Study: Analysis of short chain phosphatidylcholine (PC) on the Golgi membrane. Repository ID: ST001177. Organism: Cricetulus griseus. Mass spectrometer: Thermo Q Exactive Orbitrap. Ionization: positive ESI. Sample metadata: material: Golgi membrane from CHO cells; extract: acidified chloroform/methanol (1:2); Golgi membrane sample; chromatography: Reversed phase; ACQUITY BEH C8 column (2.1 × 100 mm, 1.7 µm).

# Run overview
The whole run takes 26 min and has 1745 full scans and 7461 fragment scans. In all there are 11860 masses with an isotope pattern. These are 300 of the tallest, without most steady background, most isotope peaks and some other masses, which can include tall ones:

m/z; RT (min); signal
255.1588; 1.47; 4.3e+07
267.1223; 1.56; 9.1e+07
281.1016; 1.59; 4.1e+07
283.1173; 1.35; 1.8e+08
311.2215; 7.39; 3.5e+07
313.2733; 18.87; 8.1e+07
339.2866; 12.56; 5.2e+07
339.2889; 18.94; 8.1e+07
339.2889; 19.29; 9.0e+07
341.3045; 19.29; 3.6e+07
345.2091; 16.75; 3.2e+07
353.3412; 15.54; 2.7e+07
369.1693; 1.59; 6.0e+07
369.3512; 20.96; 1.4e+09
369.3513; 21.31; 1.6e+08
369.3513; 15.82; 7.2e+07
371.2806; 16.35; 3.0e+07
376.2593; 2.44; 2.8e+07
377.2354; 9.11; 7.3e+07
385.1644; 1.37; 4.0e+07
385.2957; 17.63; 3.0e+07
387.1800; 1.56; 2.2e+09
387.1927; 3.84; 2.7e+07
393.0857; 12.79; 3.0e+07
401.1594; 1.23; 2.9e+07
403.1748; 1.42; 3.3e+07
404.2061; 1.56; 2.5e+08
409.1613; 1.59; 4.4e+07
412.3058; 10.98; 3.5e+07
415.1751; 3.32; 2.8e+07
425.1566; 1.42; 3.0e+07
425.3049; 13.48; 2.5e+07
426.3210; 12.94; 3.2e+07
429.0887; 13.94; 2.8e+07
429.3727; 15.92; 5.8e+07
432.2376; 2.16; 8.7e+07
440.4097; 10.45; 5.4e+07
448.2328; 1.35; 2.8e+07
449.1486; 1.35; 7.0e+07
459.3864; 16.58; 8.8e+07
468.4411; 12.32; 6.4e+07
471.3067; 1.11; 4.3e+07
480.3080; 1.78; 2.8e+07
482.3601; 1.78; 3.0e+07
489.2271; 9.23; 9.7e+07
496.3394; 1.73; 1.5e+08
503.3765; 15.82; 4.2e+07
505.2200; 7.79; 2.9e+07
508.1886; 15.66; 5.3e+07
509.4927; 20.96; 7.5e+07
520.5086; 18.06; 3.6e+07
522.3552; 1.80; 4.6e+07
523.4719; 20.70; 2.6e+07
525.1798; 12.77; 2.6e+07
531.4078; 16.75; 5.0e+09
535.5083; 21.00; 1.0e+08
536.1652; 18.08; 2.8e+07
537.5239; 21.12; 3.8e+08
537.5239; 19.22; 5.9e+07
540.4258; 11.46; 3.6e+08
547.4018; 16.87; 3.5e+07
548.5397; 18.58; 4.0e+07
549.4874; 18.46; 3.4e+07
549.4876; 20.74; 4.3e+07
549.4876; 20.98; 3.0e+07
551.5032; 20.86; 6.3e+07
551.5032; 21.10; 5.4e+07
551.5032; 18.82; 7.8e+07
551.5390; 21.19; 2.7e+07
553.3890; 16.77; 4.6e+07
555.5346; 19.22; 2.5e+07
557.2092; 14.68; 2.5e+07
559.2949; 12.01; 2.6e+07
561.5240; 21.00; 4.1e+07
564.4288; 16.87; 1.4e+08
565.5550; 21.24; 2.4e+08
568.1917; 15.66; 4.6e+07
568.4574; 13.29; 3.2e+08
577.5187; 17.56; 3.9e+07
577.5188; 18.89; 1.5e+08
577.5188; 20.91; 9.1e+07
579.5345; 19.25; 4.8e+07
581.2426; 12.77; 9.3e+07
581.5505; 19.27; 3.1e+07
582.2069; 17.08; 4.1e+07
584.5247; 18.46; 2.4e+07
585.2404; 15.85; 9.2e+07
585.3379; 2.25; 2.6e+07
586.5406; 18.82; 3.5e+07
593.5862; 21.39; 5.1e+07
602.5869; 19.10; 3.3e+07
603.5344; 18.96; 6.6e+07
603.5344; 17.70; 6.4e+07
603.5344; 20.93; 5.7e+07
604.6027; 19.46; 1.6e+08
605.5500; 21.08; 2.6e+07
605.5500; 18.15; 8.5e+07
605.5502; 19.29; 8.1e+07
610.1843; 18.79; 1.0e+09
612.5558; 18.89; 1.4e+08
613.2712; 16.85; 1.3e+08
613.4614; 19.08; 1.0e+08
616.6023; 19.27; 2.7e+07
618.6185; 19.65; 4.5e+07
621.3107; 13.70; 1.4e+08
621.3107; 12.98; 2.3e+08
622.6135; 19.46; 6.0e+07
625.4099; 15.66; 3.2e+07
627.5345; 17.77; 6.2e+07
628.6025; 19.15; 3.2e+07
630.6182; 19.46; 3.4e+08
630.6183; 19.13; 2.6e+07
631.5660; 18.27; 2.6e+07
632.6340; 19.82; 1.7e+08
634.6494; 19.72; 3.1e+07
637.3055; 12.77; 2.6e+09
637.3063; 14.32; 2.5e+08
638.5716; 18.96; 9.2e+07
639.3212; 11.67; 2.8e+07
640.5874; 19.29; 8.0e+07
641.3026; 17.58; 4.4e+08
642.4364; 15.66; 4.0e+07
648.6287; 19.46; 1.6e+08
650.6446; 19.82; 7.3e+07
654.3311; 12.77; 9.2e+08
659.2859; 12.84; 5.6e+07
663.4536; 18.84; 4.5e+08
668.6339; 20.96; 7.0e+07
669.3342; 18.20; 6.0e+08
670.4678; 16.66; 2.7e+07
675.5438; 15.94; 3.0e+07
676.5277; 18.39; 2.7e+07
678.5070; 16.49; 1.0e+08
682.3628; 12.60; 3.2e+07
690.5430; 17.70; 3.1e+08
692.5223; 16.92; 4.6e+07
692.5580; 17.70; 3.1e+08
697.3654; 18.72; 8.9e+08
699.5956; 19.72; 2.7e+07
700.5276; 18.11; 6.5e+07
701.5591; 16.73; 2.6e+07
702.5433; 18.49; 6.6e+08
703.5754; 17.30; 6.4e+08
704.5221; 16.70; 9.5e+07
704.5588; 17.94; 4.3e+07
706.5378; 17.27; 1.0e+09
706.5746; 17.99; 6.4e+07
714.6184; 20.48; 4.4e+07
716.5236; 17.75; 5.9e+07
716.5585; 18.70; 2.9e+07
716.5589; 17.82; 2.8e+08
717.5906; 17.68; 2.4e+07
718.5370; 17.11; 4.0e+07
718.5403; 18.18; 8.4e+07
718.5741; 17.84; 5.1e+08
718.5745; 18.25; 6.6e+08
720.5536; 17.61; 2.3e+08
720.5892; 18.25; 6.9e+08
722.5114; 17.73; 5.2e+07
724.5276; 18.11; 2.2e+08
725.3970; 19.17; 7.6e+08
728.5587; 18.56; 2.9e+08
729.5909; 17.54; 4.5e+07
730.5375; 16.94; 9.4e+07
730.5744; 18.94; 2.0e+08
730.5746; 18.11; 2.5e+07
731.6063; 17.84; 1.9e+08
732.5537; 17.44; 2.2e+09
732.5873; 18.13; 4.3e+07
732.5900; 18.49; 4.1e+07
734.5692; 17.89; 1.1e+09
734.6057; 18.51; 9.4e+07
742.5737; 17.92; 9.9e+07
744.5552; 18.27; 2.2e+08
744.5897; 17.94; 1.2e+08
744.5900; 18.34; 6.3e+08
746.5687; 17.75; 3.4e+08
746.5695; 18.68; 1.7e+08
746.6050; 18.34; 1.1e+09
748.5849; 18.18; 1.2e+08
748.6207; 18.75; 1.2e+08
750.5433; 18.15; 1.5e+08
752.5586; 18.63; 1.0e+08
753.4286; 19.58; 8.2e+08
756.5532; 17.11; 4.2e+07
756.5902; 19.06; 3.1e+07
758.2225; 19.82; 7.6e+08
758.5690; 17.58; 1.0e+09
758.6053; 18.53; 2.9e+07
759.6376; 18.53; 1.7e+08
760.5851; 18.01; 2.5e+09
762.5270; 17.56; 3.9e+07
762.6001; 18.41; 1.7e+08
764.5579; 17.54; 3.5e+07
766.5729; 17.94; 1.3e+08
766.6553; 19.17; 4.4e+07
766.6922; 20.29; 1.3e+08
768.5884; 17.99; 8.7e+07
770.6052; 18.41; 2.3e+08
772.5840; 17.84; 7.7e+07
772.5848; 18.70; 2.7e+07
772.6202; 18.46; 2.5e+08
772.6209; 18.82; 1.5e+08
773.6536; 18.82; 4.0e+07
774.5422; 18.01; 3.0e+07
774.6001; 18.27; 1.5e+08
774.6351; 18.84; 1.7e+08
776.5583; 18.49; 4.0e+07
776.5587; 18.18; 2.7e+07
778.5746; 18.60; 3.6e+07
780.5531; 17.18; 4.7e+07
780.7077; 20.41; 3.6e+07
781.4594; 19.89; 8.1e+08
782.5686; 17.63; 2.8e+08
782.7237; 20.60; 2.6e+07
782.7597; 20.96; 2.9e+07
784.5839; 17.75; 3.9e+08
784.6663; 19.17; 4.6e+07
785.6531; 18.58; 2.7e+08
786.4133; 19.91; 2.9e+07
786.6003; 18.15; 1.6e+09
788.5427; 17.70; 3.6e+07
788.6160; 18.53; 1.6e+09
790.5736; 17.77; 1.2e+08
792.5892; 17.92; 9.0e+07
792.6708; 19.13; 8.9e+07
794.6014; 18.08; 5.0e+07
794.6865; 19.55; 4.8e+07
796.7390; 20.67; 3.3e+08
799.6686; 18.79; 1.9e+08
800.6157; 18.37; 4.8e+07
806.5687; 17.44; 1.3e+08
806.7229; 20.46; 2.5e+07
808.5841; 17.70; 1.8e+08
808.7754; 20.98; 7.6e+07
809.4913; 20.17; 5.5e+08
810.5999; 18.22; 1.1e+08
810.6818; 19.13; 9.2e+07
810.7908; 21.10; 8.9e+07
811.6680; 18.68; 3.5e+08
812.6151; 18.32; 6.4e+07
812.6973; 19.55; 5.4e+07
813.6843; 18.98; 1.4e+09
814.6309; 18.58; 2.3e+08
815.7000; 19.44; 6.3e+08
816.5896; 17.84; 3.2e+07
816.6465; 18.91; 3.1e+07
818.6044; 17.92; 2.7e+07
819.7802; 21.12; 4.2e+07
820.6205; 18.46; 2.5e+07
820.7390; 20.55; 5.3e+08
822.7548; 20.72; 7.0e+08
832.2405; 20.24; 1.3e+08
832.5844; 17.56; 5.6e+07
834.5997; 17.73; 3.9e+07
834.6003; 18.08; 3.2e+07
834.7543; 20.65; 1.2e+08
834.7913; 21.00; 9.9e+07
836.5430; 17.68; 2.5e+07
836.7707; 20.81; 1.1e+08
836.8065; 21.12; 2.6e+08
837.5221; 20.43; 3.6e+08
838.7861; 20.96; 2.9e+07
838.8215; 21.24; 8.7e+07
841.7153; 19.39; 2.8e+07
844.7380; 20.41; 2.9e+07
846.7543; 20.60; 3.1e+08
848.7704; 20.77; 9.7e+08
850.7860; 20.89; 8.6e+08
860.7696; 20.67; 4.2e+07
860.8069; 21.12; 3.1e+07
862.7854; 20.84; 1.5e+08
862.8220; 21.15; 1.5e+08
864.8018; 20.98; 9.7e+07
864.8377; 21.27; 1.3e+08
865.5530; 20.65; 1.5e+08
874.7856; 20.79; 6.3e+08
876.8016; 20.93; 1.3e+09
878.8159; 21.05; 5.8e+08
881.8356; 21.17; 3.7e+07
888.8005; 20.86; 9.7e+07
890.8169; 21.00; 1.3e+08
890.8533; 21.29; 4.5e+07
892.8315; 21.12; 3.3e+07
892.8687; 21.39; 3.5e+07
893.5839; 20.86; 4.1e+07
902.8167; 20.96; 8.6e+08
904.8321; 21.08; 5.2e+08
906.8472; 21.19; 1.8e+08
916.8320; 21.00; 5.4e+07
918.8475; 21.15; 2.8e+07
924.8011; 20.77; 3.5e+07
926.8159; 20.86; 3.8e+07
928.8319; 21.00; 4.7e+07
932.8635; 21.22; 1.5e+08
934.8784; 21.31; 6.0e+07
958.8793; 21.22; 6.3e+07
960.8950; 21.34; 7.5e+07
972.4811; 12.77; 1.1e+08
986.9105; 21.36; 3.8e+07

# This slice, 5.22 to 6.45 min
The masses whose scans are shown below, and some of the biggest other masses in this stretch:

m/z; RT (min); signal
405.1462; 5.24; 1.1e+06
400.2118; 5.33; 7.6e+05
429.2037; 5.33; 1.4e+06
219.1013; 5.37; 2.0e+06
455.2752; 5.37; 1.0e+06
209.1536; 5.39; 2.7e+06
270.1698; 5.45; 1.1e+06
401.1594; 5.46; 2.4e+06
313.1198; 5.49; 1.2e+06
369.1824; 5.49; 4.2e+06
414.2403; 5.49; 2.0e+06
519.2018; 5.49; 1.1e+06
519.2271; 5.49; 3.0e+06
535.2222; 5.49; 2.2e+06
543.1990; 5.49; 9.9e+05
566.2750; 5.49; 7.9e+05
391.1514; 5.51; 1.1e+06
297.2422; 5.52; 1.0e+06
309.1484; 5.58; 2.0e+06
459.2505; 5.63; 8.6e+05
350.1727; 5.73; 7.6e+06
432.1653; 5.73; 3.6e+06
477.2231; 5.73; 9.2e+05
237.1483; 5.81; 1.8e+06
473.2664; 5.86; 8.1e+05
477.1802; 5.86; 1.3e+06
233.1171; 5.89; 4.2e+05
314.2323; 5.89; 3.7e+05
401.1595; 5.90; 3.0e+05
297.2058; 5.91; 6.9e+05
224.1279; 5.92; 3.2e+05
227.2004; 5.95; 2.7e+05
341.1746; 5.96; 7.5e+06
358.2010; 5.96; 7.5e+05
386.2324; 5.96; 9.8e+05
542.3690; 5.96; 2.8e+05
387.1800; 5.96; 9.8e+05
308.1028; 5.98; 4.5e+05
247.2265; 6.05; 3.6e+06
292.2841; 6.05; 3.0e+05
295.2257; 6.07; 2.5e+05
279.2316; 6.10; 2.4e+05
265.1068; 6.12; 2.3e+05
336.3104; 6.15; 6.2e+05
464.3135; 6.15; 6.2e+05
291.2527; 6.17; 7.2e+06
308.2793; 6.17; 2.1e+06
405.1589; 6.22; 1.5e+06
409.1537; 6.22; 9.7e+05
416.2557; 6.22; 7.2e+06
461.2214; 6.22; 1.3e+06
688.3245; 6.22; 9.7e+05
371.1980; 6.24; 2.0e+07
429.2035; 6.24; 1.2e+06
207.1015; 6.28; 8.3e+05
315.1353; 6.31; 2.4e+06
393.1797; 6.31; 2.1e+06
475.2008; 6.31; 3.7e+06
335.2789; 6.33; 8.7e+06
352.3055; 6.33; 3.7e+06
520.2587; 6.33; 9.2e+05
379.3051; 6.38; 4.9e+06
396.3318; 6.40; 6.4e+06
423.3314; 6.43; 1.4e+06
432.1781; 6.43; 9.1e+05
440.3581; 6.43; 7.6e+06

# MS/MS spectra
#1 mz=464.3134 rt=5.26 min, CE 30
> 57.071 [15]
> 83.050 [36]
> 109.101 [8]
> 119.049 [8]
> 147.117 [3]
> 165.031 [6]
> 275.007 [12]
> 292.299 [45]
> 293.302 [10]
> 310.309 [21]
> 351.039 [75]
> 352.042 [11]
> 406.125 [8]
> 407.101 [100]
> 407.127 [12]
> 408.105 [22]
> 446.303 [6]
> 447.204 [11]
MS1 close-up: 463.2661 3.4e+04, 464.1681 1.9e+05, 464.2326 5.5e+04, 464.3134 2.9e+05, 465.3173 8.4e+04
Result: Composition C23H47NO6P+; not identified further. This scan alone may not settle the call. Some main peaks are unassigned, so the spectrum may be mixed.

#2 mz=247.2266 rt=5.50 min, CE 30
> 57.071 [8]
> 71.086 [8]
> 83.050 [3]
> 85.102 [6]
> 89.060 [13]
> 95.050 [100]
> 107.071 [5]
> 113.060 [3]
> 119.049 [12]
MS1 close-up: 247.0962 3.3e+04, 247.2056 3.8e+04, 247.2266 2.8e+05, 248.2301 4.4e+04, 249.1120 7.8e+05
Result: Tentative composition C14H31O3+.

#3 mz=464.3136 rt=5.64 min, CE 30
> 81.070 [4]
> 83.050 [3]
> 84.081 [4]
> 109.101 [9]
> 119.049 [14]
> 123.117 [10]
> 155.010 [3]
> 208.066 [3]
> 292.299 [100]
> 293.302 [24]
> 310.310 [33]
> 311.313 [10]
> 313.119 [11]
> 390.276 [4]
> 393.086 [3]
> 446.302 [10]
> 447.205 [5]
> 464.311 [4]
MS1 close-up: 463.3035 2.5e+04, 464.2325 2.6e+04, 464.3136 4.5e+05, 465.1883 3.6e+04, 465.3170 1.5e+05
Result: Likely formula C23H46NO6P ([M+H]+, ion C23H47NO6P+).

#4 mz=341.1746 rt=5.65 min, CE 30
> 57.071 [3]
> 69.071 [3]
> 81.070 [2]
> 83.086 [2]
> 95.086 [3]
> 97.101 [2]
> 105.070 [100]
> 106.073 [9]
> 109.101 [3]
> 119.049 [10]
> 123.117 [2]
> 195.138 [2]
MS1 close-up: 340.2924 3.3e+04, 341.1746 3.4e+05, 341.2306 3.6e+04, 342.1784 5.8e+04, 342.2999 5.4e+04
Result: Tentative composition C21H25O4+.
Peaks:
105.070 C8H9+
119.049 C8H7O+

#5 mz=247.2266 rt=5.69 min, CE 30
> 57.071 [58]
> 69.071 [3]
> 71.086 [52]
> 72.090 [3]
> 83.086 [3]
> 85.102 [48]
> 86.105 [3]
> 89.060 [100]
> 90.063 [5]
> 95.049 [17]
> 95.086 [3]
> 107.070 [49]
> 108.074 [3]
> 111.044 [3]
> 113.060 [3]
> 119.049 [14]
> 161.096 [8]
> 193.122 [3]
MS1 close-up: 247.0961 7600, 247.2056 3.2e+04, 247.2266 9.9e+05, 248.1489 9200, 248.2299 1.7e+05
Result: [M+H]+ of C14H30O3; a weak lead is 2-(2-decoxyethoxy)ethanol, CCCCCCCCCCOCCOCCO or something close to it. Likely class: Organooxygen compounds.
Peaks:
57.071 C4H9+
71.086 C5H11+
85.102 C6H13+
107.070 C4H11O3+

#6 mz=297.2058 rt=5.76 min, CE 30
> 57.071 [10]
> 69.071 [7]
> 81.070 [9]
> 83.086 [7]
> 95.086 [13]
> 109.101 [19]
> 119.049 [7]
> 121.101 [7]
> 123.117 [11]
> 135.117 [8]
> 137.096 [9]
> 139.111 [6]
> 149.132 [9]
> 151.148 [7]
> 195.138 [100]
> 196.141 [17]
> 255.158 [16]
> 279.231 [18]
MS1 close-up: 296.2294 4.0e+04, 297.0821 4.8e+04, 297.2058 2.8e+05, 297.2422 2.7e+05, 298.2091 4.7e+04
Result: Tentative composition C17H29O4+. The spectrum may be mixed.
Peaks:
57.071 C4H9+
69.071 C5H9+
81.070 C6H9+
83.086 C6H11+
95.086 C7H11+
109.101 C8H13+
119.049 C8H7O+
121.101 C9H13+
135.117 C10H15+
137.096 C9H13O+
139.111 C9H15O+
149.132 C11H17+
151.148 C11H19+
195.138 C12H19O2+

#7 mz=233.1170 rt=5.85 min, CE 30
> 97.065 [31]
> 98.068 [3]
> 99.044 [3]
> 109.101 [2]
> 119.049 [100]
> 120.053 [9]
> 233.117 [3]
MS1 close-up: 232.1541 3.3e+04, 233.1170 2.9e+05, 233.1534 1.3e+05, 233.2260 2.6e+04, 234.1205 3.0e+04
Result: Tentative composition C14H17O3+.
Peaks:
97.065 C6H9O+
119.049 C8H7O+
233.117 C14H17O3+ (precursor)

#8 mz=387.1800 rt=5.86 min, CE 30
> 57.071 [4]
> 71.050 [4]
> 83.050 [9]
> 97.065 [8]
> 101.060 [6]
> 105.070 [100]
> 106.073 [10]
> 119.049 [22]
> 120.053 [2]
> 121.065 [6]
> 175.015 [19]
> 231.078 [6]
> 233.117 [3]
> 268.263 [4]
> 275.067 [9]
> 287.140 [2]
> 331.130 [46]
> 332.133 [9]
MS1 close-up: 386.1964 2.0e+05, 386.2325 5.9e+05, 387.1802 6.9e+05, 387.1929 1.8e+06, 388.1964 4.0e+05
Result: [M+H]+ of C22H26O6; a weak lead is Cc1ccc(C2OC3COC(c4ccc(C)cc4)OC3C(C(O)CO)O2)cc1 or something close to it. The spectrum may be mixed.
Peaks:
83.050 C5H7O+
97.065 C6H9O+
101.060 C5H9O2+
105.070 C8H9+
119.049 C8H7O+
121.065 C8H9O+
Chance of each structure for C22H26O6 [M+H]+:
26% Cc1ccc(C2OC3COC(c4ccc(C)cc4)OC3C(C(O)CO)O2)cc1
5% Cc1cccc(C2OC3COC(c4cccc(C)c4)OC3C(C(O)CO)O2)c1
5% Cc1ccccc1C1OC2COC(c3ccccc3C)OC2C(C(O)CO)O1
5% Cc1ccc(C2OCC(C(O)C(O)C3COC(c4ccc(C)cc4)O3)O2)cc1
4% Cc1ccc(C2OCC(C3OC(c4ccc(C)cc4)OC3C(O)CO)O2)cc1
55% none of these

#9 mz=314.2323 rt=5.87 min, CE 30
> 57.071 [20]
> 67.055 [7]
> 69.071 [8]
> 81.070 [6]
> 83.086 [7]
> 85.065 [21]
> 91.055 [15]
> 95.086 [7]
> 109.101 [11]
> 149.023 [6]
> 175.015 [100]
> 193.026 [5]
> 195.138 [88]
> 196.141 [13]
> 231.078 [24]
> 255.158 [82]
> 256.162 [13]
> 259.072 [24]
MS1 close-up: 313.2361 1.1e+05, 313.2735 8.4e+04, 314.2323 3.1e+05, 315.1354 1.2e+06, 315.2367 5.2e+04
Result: Tentative composition C17H32NO4+.

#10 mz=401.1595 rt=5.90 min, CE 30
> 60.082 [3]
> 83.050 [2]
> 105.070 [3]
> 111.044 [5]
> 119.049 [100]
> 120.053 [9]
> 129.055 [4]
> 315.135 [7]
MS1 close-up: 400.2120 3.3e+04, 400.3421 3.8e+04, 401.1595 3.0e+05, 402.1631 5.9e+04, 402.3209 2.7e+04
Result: Likely formula C22H24O7 ([M+H]+, ion C22H25O7+). Likely class: Benzene and substituted derivatives.
Peaks:
111.044 C6H7O2+
119.049 C8H7O+
129.055 C6H9O3+

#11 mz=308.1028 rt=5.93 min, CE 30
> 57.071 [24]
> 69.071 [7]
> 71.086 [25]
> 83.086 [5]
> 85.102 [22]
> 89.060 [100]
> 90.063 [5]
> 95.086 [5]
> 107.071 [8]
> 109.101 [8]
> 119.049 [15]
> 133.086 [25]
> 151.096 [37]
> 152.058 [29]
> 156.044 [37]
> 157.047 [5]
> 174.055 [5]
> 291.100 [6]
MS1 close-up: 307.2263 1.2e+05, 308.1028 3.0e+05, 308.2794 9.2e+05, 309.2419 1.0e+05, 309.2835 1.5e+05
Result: By mass alone: 109.101 C8H13+, 107.071 C4H11O3+, 89.060 C4H9O2+, 85.102 C6H13+, 71.086 C5H11+, 69.071 C5H9+. The spectrum may be mixed.

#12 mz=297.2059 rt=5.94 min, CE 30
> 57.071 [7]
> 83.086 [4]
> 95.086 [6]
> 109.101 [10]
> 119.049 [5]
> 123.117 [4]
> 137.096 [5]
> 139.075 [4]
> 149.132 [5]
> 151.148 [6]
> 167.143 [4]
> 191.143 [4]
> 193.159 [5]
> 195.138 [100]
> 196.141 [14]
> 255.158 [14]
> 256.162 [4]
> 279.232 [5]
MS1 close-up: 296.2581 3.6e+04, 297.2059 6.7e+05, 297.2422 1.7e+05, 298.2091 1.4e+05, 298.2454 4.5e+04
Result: Tentative composition C17H29O4+.
Peaks:
57.071 C4H9+
95.086 C7H11+
109.101 C8H13+
119.049 C8H7O+
137.096 C9H13O+
139.075 C8H11O2+
149.132 C11H17+
151.148 C11H19+
167.143 C11H19O+
193.159 C13H21O+
195.138 C12H19O2+

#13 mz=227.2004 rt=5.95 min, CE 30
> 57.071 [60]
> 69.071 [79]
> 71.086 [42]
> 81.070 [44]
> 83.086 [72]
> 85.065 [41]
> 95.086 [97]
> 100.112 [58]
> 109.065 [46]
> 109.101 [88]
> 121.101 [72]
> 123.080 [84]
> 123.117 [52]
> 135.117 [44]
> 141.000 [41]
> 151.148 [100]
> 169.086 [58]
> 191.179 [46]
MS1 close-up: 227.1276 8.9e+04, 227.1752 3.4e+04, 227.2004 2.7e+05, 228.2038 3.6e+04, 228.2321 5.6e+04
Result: Likely formula C14H26O2 ([M+H]+, ion C14H27O2+).
Peaks:
57.071 C4H9+
69.071 C5H9+
71.086 C5H11+
81.070 C6H9+
83.086 C6H11+
85.065 C5H9O+
95.086 C7H11+
109.065 C7H9O+
109.101 C8H13+
121.101 C9H13+
123.080 C8H11O+
151.148 C11H19+ (C3H8O2 lost)
191.179 C14H23+ (2 H2O lost)

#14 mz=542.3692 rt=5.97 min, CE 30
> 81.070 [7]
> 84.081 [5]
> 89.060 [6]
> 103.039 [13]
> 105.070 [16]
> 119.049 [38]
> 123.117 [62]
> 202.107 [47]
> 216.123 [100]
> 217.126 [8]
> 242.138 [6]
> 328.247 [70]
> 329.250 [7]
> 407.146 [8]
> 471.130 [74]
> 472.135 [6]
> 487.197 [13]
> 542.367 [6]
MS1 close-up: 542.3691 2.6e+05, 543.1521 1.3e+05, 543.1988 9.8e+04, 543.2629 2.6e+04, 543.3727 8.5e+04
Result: By mass alone: 105.070 C8H9+, 103.039 C4H7O3+, 89.060 C4H9O2+, 84.081 C5H10N+, 81.070 C6H9+.

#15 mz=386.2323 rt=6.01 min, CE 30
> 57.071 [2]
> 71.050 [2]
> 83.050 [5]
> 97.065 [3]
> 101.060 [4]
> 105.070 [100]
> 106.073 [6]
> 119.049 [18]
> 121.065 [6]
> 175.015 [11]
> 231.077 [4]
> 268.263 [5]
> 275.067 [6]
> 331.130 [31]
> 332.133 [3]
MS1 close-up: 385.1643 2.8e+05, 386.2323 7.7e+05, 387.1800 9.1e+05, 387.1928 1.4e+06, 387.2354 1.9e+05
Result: Tentative composition C23H32NO4+.
Peaks:
83.050 C5H7O+
101.060 C5H9O2+
105.070 C8H9+
119.049 C8H7O+
121.065 C8H9O+

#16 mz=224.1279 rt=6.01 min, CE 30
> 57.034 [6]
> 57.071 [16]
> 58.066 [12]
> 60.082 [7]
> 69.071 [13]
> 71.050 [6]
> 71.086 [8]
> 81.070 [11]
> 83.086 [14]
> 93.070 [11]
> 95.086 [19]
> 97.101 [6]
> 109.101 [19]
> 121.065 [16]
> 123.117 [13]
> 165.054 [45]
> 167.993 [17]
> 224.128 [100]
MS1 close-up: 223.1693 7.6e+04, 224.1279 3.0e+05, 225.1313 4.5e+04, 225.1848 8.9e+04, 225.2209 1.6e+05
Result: Tentative composition C12H18NO3+. May be an in-source fragment.
Peaks:
57.034 C3H5O+
57.071 C4H9+
58.066 C3H8N+
60.082 C3H10N+
69.071 C5H9+
71.050 C4H7O+
71.086 C5H11+
81.070 C6H9+
83.086 C6H11+
93.070 C7H9+
95.086 C7H11+
97.101 C7H13+
109.101 C8H13+
121.065 C8H9O+
165.054 C9H9O3+ (C3H9N lost)
224.128 C12H18NO3+ (precursor)

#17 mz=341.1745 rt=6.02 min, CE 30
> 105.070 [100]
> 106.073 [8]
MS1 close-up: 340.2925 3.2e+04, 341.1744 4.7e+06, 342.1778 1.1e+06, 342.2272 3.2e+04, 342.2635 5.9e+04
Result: Likely formula C21H24O4 ([M+H]+, ion C21H25O4+).
Peaks:
105.070 C8H9+
Chance of each structure for C21H24O4 [M+H]+:
48% 3,9-bis(4-methylphenyl)-2,4,8,10-tetraoxaspiro[5.5]undecane, Cc1ccc(C2OCC3(CO2)COC(c2ccc(C)cc2)OC3)cc1
3% 3,9-bis(2-methylphenyl)-2,4,8,10-tetraoxaspiro[5.5]undecane, Cc1ccccc1C1OCC2(CO1)COC(c1ccccc1C)OC2
49% none of these

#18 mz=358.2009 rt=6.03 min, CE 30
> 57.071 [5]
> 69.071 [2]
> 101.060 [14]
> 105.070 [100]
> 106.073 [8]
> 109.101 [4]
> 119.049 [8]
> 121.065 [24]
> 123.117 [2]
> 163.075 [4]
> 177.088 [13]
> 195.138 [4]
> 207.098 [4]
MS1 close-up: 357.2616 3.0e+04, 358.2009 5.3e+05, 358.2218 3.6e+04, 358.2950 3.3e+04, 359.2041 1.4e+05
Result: Appears at about the same time as scan 17, and the two masses fit one molecule, C21H24O4, as [M+H]+ there and [M+NH4]+ here. So this ion is probably C21H28NO4+.
Peaks:
57.071 C4H9+
101.060 C5H9O2+
105.070 C8H9+
109.101 C8H13+
119.049 C8H7O+
121.065 C8H9O+
195.138 C12H19O2+
Chance of each structure for C21H24O4 [M+NH4]+:
26% 3,9-bis(4-methylphenyl)-2,4,8,10-tetraoxaspiro[5.5]undecane, Cc1ccc(C2OCC3(CO2)COC(c2ccc(C)cc2)OC3)cc1
10% Cc1ccc(C2OC(C)C3OC(c4ccc(C)cc4)OCC3O2)cc1
8% 3,9-bis(2-methylphenyl)-2,4,8,10-tetraoxaspiro[5.5]undecane, Cc1ccccc1C1OCC2(CO1)COC(c1ccccc1C)OC2
8% 3,9-bis(3-methylphenyl)-2,4,8,10-tetraoxaspiro[5.5]undecane, Cc1cccc(C2OCC3(CO2)COC(c2cccc(C)c2)OC3)c1
48% none of these

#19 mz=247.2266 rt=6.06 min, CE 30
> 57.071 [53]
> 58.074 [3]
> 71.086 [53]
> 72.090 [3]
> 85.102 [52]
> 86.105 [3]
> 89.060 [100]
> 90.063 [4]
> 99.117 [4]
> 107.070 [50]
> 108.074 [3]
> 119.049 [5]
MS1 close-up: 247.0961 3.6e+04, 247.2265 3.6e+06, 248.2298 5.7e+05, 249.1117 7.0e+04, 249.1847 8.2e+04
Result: [M+H]+ of C14H30O3; a weak lead is 2-(2-decoxyethoxy)ethanol, CCCCCCCCCCOCCOCCO or something close to it. Likely class: Organooxygen compounds.
Peaks:
57.071 C4H9+
71.086 C5H11+
85.102 C6H13+
107.070 C4H11O3+

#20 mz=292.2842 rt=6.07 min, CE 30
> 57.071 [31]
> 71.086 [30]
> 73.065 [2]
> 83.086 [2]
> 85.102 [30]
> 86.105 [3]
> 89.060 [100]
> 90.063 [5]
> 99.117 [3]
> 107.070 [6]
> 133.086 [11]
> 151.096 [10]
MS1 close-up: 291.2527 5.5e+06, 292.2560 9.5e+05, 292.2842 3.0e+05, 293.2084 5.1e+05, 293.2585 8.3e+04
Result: [M+NH4]+ of C16H34O3; a weak lead is 2-(2-dodecoxyethoxy)ethanol, CCCCCCCCCCCCOCCOCCO or something close to it. Likely class: Organooxygen compounds. The spectrum may be mixed.
Peaks:
57.071 C4H9+
71.086 C5H11+
85.102 C6H13+
107.070 C4H11O3+

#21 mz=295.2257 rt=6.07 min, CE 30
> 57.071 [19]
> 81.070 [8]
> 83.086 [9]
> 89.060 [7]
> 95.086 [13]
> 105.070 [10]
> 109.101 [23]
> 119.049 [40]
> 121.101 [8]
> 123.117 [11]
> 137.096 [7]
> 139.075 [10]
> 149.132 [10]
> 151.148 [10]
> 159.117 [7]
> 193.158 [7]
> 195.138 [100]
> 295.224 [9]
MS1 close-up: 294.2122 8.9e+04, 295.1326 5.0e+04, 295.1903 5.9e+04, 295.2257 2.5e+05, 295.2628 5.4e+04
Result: Candidate ion formulas, none certain: C18H31O3+ 0.81. Under C18H31O3+: fragments: 195.138 C12H19O2+, 193.158 C13H21O+, 159.117 C12H15+, 151.148 C11H19+, 149.132 C11H17+, 139.075 C8H11O2+, 137.096 C9H13O+, 121.101 C9H13+, 119.049 C8H7O+, 109.101 C8H13+, 105.070 C8H9+, 95.086 C7H11+, 83.086 C6H11+, 81.070 C6H9+, 57.071 C4H9+. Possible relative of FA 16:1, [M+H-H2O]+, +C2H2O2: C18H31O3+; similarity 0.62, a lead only.

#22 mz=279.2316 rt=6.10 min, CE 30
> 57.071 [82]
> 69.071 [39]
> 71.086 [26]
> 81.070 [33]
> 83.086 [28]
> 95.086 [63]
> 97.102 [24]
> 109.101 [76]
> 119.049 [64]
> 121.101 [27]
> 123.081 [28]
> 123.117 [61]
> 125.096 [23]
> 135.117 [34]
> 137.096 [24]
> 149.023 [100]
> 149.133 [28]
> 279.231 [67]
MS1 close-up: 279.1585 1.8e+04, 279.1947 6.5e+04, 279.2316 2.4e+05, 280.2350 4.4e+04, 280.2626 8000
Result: Composition C18H31O2+; not identified further.
Peaks:
57.071 C4H9+
69.071 C5H9+
71.086 C5H11+
81.070 C6H9+
83.086 C6H11+
95.086 C7H11+
97.102 C7H13+
109.101 C8H13+
119.049 C8H7O+
121.101 C9H13+
123.081 C8H11O+
125.096 C8H13O+
135.117 C10H15+
137.096 C9H13O+
149.133 C11H17+
279.231 C18H31O2+ (precursor)

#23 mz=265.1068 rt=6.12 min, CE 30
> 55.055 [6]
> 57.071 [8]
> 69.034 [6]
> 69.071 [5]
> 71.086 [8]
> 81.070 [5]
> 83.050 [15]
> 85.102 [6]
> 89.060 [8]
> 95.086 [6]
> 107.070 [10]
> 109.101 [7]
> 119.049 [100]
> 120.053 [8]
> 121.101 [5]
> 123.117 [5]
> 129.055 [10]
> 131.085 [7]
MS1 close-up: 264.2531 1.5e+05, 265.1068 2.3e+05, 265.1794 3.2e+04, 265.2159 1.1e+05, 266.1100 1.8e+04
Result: Composition C14H17O5+; not identified further.
Peaks:
55.055 C4H7+
57.071 C4H9+
69.034 C4H5O+
69.071 C5H9+
71.086 C5H11+
81.070 C6H9+
83.050 C5H7O+
85.102 C6H13+
89.060 C4H9O2+
95.086 C7H11+
107.070 C4H11O3+
109.101 C8H13+
119.049 C8H7O+
121.101 C9H13+
129.055 C6H9O3+
131.085 C10H11+

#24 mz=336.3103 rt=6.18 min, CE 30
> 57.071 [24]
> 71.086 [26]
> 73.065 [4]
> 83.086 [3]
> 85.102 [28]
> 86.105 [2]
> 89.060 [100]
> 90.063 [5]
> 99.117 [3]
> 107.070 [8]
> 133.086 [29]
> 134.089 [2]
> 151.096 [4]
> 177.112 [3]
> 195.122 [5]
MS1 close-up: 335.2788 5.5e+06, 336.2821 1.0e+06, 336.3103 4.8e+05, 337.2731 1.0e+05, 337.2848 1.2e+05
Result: [M+NH4]+ of C18H38O4; probably Triethylene Glycol Monododecyl Ether, CCCCCCCCCCCCOCCOCCOCCO or a near isomer. Likely class: Organooxygen compounds. The spectrum may be mixed.
Peaks:
57.071 C4H9+
71.086 C5H11+
85.102 C6H13+
107.070 C4H11O3+

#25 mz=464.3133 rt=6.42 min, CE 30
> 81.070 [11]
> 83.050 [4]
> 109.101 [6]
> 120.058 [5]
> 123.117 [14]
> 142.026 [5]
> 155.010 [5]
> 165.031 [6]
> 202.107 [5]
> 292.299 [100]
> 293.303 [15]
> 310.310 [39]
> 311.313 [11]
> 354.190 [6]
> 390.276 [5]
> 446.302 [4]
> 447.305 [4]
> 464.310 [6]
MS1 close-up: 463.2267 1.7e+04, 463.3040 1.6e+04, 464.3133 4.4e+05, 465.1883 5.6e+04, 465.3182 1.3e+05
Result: Likely formula C23H46NO6P ([M+H]+, ion C23H47NO6P+).
Peaks:
81.070 C6H9+
83.050 C5H7O+
109.101 C8H13+
142.026 C2H9NO4P+
155.010 C3H8O5P+
165.031 C5H10O4P+
292.299 C20H38N+
390.276 C20H41NO4P+ (C3H6O2 lost)
464.310 C23H47NO6P+ (precursor)
Chance of each structure for C23H46NO6P [M+H]+:
14% CCCCCC=CCC=CCCCCCCCCNCCOP(=O)(O)OCC(O)CO (in silico)
86% none of these

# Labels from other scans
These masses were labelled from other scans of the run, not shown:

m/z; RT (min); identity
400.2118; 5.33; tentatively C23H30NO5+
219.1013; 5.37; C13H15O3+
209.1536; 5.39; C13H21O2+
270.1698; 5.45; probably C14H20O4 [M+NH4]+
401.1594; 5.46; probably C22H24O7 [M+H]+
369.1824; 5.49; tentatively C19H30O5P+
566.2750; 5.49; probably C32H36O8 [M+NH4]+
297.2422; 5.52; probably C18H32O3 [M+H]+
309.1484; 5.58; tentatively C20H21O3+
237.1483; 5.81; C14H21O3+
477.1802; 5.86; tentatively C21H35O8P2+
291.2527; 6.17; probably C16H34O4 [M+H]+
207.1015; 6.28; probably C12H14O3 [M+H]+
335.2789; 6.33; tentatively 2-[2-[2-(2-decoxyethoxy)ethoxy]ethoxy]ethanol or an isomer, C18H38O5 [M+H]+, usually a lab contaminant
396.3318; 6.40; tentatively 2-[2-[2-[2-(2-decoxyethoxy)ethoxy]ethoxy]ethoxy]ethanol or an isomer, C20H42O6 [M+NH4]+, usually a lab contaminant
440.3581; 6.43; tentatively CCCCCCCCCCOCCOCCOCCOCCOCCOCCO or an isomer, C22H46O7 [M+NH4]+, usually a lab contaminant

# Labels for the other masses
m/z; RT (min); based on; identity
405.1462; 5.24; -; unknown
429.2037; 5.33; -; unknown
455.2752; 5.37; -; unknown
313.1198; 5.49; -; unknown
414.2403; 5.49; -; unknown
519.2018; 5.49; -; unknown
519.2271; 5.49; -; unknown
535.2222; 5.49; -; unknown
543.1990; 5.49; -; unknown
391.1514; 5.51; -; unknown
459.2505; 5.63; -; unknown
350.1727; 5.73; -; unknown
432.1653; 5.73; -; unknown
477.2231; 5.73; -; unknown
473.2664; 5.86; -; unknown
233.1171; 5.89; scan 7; tentatively C14H17O3+
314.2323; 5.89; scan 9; tentatively C17H32NO4+
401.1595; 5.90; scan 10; probably C22H24O7 [M+H]+
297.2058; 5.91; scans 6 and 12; tentatively C17H29O4+ (the spectrum may be mixed)
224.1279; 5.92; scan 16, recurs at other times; tentatively C12H18NO3+ (perhaps background, or a peak's tail)
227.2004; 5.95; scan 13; probably C14H26O2 [M+H]+
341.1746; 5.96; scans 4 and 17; probably C21H24O4 [M+H]+
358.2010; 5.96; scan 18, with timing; probably [M+NH4]+ of the molecule that gives 341.1746 (C21H24O4)
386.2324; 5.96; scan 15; tentatively C23H32NO4+
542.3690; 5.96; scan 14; unknown
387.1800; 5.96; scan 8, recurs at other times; tentatively Cc1ccc(C2OC3COC(c4ccc(C)cc4)OC3C(C(O)CO)O2)cc1 or an isomer, C22H26O6 [M+H]+ (the spectrum may be mixed) (perhaps background, or a peak's tail)
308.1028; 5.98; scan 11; unknown
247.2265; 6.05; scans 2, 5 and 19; tentatively 2-(2-decoxyethoxy)ethanol or an isomer, C14H30O3 [M+H]+, usually a lab contaminant
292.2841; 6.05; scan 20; tentatively 2-(2-dodecoxyethoxy)ethanol or an isomer, C16H34O3 [M+NH4]+ (the spectrum may be mixed), usually a lab contaminant
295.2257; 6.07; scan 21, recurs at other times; unknown (perhaps background, or a peak's tail)
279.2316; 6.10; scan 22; C18H31O2+
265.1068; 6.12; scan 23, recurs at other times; C14H17O5+ (perhaps background, or a peak's tail)
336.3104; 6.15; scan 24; likely Triethylene Glycol Monododecyl Ether or an isomer, C18H38O4 [M+NH4]+ (the spectrum may be mixed), usually a lab contaminant
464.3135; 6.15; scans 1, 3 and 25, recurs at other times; probably C23H46NO6P [M+H]+ (perhaps background, or a peak's tail)
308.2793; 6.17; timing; probably [M+NH4]+ of the molecule that gives 291.2527 (C16H34O4)
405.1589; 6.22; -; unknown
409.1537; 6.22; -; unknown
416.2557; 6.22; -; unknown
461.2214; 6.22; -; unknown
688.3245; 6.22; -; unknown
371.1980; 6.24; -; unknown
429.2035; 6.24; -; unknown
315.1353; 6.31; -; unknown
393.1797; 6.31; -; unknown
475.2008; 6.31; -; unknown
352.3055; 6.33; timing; probably [M+NH4]+ of the molecule that gives 335.2789 (C18H38O5), usually a lab contaminant
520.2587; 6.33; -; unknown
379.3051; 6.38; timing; probably [M+H]+ of the molecule that gives 396.3318 (C20H42O6), usually a lab contaminant
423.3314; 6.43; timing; probably [M+H]+ of the molecule that gives 440.3581 (tentatively CCCCCCCCCCOCCOCCOCCOCCOCCOCCO or an isomer), usually a lab contaminant
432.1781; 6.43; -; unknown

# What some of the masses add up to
- At 5.96 min, 2 masses probably come from one molecule, C21H24O4: 341.1746 [M+H]+ and 358.2010 [M+NH4]+.
- At 6.17 min, 2 masses probably come from one molecule, C16H34O4: 291.2527 [M+H]+ and 308.2793 [M+NH4]+.
- At 6.33 min, 2 masses probably come from one molecule, tentatively 2-[2-[2-(2-decoxyethoxy)ethoxy]ethoxy]ethanol or an isomer (C18H38O5), usually a lab contaminant: 335.2789 [M+H]+ and 352.3055 [M+NH4]+.
- At 6.40 min, 2 masses probably come from one molecule, tentatively 2-[2-[2-[2-(2-decoxyethoxy)ethoxy]ethoxy]ethoxy]ethanol or an isomer (C20H42O6), usually a lab contaminant: 396.3318 [M+NH4]+ and 379.3051 [M+H]+.
- At 6.43 min, 2 masses probably come from one molecule, tentatively CCCCCCCCCCOCCOCCOCCOCCOCCOCCO or an isomer (C22H46O7), usually a lab contaminant: 440.3581 [M+NH4]+ and 423.3314 [M+H]+.